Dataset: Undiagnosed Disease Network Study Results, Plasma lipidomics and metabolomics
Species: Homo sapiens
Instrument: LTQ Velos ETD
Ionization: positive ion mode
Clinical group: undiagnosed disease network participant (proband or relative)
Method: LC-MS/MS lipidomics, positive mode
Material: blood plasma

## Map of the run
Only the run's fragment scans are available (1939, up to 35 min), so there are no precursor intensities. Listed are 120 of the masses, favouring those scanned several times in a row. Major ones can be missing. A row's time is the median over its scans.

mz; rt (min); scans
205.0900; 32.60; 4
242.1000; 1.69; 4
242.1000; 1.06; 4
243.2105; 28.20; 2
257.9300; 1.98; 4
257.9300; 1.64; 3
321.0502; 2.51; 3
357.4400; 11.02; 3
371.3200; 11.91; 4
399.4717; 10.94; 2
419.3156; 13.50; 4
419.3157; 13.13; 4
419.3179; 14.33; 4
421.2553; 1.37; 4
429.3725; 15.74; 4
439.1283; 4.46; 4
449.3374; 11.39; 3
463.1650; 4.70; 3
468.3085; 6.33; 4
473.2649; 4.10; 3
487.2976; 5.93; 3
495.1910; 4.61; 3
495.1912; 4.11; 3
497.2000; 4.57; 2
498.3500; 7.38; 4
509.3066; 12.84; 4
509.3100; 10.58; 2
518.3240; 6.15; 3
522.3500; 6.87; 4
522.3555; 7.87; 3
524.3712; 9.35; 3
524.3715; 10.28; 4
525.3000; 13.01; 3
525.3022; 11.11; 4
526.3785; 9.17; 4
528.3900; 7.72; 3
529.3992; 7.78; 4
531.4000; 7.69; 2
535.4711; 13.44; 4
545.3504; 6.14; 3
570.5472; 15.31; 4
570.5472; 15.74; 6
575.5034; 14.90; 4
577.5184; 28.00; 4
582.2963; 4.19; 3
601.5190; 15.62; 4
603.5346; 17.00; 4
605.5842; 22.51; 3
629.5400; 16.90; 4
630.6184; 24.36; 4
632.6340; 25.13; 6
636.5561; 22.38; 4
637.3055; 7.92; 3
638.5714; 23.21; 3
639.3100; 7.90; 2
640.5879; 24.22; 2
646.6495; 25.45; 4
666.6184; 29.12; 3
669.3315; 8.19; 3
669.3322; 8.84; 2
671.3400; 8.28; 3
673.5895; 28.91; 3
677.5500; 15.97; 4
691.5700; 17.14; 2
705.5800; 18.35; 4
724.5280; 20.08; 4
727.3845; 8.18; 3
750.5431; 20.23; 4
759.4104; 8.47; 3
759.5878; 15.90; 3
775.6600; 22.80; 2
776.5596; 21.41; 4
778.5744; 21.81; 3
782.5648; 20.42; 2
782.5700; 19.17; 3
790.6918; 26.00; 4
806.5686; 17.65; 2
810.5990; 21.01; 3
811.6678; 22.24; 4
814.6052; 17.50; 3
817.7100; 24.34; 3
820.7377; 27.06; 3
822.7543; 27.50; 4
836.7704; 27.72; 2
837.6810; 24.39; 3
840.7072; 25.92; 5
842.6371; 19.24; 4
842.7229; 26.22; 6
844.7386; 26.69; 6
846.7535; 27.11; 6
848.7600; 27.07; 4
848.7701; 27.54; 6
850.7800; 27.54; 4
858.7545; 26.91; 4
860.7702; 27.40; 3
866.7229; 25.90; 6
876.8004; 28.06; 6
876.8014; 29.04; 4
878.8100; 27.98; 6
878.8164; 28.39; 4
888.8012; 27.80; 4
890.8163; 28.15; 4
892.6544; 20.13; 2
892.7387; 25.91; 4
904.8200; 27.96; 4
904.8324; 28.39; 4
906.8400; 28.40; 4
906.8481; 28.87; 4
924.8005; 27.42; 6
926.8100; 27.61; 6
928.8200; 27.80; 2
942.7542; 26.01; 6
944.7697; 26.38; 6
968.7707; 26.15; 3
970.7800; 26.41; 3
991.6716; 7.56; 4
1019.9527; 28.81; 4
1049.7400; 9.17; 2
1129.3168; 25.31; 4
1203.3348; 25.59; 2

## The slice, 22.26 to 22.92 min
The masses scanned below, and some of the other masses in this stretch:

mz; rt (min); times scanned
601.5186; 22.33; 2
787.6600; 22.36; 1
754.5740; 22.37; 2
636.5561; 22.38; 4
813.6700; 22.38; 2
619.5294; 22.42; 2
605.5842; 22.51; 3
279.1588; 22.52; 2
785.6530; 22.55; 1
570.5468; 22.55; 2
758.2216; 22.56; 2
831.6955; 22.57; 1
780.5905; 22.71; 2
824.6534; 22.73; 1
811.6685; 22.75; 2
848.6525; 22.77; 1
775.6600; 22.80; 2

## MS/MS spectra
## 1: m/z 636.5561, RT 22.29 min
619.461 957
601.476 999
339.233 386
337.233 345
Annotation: Best ion formula, uncertain: C39H74NO5+. This scan alone may not settle the call. Some main peaks are unassigned, so the spectrum may be mixed.

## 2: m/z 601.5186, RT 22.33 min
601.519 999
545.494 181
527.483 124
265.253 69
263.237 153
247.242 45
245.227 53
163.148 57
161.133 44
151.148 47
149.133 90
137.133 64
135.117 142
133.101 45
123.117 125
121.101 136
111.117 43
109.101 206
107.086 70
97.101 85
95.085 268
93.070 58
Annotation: Best ion formula, uncertain: C39H69O4+.
Assigned peaks: 93.070 = C7H9+; 95.085 = C7H11+; 97.101 = C7H13+; 107.086 = C8H11+; 109.101 = C8H13+; 111.117 = C8H15+; 121.101 = C9H13+; 123.117 = C9H15+; 133.101 = C10H13+; 135.117 = C10H15+; 137.133 = C10H17+; 149.133 = C11H17+; 151.148 = C11H19+; 161.133 = C12H17+; 163.148 = C12H19+; 245.227 = C18H29+; 247.242 = C18H31+; 263.237 = C18H31O+; 265.253 = C18H33O+; 527.483 = C36H63O2+ (loss of C3H6O2); 545.494 = C36H65O3+ (loss of C3H4O); 601.519 = C39H69O4+ (precursor)

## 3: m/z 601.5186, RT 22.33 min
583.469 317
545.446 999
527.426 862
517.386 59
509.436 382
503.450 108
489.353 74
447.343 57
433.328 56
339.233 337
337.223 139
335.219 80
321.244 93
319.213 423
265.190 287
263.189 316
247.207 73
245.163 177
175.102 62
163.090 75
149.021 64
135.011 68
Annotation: Best ion formula, uncertain: C39H69O4+. This scan alone may not settle the call. Some main peaks are unassigned, so the spectrum may be mixed.

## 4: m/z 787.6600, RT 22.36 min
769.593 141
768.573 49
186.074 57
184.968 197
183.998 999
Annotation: Best ion formula, uncertain: C45H90N2O6P+. What was isolated is the M+2 isotope of that ion.

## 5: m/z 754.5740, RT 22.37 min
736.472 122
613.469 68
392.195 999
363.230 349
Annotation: Best ion formula, uncertain: C43H81NO7P+.
Assigned peaks: 363.230 = C18H36O5P+

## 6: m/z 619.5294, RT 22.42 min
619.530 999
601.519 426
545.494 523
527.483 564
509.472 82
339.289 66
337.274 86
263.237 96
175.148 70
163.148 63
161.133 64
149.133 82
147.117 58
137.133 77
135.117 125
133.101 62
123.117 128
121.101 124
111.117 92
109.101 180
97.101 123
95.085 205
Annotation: C39H71O5+; most likely C39H70O5 as [M+H]+. No structure assigned.
Assigned peaks: 95.085 = C7H11+; 97.101 = C7H13+; 109.101 = C8H13+; 111.117 = C8H15+; 121.101 = C9H13+; 123.117 = C9H15+; 133.101 = C10H13+; 135.117 = C10H15+; 137.133 = C10H17+; 147.117 = C11H15+; 149.133 = C11H17+; 161.133 = C12H17+; 163.148 = C12H19+; 175.148 = C13H19+; 263.237 = C18H31O+; 337.274 = C21H37O3+; 339.289 = C21H39O3+; 509.472 = C36H61O+; 527.483 = C36H63O2+ (loss of C3H8O3); 545.494 = C36H65O3+ (loss of C3H6O2); 601.519 = C39H69O4+ (loss of H2O); 619.530 = C39H71O5+ (precursor)

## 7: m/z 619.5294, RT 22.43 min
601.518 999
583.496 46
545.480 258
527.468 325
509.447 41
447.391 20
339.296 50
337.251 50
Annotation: C39H71O5+; most likely C39H70O5 as [M+H]+. No structure assigned. This scan alone may not settle the call.
Assigned peaks: 527.468 = C32H63O5+ (loss of C7H8); 601.518 = C39H69O4+ (loss of H2O)

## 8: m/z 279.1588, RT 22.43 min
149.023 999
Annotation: C16H23O4+; most likely C16H22O4 as [M+H]+. No structure assigned. Class: Benzene and substituted derivatives.
Assigned peaks: 149.023 = C8H5O3+
Candidates for C16H22O4 [M+H]+, with the chance of each: Dibutyl phthalate, CCCCOC(=O)c1ccccc1C(=O)OCCCC (0.27); Diisobutyl phthalate, CC(C)COC(=O)c1ccccc1C(=O)OCC(C)C (0.06); Octyl hydrogen phthalate, CCCCCCCCOC(=O)c1ccccc1C(=O)O (0.06); none of these (0.61)

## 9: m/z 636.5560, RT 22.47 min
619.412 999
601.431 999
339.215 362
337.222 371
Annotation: Appears at about the same time as scan 6, and the two masses fit one molecule, C39H70O5, as [M+H]+ there and [M+NH4]+ here. The ion is then C39H74NO5+.

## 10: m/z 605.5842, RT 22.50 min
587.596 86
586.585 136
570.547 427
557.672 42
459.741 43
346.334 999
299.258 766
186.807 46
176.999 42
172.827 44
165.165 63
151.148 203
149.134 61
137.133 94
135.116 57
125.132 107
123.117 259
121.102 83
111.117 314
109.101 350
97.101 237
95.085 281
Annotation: Precursor loses H2O + NH3 to 570.547. Fragments with one fitting formula: 151.148 C11H19+, 137.133 C10H17+, 125.132 C9H17+, 123.117 C9H15+, 121.102 C9H13+, 111.117 C8H15+, 109.101 C8H13+, 97.101 C7H13+, 95.085 C7H11+. No formula scored well. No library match.

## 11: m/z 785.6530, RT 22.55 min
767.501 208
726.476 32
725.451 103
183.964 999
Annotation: Best ion formula, uncertain: C45H90N2O6P+. This scan alone may not settle the call. Some main peaks are unassigned, so the spectrum may be mixed.

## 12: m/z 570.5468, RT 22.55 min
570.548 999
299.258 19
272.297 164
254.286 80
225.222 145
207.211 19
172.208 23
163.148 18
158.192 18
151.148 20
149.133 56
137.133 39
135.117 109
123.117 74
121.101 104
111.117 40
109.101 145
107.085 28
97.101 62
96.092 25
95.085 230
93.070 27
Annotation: Fragments with one fitting formula: 163.148 C12H19+, 151.148 C11H19+, 149.133 C11H17+, 137.133 C10H17+, 135.117 C10H15+, 123.117 C9H15+, 121.101 C9H13+, 111.117 C8H15+, 109.101 C8H13+, 107.085 C8H11+, 97.101 C7H13+, 95.085 C7H11+, 93.070 C7H9+. No formula scored well. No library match.

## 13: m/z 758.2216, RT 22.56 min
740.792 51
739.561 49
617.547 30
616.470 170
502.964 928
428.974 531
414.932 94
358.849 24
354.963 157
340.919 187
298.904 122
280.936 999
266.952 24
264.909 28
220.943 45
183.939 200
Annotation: Likely siloxane background ion. This scan alone may not settle the call.

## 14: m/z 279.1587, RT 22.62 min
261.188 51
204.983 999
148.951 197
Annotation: Composition C16H23O4+; not identified further. This scan alone may not settle the call. Some main peaks are unassigned, so the spectrum may be mixed.

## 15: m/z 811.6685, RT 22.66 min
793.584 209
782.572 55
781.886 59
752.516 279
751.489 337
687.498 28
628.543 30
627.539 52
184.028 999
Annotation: A weak lead: SM 42:3;O2, C47H91N2O6P, [M+H]+. This scan alone may not settle the call.
Assigned peaks: 184.028 = C8H9O3P+•

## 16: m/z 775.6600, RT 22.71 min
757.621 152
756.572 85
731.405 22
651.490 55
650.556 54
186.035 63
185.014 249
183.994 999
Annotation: Best ion formula, uncertain: C44H90N2O6P+. What was isolated is the M+2 isotope of that ion.

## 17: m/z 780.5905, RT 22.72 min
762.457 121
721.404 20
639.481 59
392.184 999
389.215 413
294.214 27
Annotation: Best ion formula, uncertain: C45H83NO7P+. This scan alone may not settle the call.
Assigned peaks: 392.184 = C17H31NO7P+

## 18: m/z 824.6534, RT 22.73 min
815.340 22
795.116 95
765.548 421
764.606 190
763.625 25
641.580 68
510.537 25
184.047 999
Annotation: Best ion formula, uncertain: C48H91NO7P+. This scan alone may not settle the call. Some main peaks are unassigned, so the spectrum may be mixed.

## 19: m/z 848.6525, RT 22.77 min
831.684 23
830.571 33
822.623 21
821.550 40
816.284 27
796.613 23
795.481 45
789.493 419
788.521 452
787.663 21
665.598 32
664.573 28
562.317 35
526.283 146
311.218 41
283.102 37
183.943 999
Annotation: Best ion formula, uncertain: C50H91NO7P+. This scan alone may not settle the call. Some main peaks are unassigned, so the spectrum may be mixed.

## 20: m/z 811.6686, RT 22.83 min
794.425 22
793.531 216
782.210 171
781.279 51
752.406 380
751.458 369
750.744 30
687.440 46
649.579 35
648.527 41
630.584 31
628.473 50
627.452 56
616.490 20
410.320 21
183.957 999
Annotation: Best ion formula, uncertain: C47H92N2O6P+. This scan alone may not settle the call. Some main peaks are unassigned, so the spectrum may be mixed.

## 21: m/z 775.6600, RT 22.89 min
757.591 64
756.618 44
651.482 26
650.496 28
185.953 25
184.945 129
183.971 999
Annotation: Best ion formula, uncertain: C44H90N2O6P+. What was isolated is the M+2 isotope of that ion.

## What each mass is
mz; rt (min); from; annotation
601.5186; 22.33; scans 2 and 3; tentatively C39H69O4+
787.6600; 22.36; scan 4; perhaps an isotope peak of C45H90N2O6P+
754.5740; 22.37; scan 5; tentatively C43H81NO7P+
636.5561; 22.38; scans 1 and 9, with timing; probably [M+NH4]+ of the molecule that gives 619.5294 (C39H70O5)
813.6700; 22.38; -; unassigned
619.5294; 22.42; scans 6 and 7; probably C39H70O5 [M+H]+
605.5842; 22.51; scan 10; unassigned
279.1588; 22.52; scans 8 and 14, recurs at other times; probably C16H22O4 [M+H]+ (perhaps background, or a peak's tail)
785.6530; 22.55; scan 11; tentatively C45H90N2O6P+ (the spectrum may be mixed)
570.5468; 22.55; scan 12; unassigned
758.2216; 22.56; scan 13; probably a siloxane background ion
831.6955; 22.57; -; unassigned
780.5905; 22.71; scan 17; tentatively C45H83NO7P+
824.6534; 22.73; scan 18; tentatively C48H91NO7P+ (the spectrum may be mixed)
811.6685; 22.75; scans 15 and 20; tentatively SM 42:3;O2, C47H91N2O6P [M+H]+
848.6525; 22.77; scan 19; tentatively C50H91NO7P+ (the spectrum may be mixed)
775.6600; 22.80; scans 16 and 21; perhaps an isotope peak of C44H90N2O6P+

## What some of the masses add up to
- At 22.42 min, 2 masses probably come from one molecule, C39H70O5: 619.5294 [M+H]+ and 636.5561 [M+NH4]+.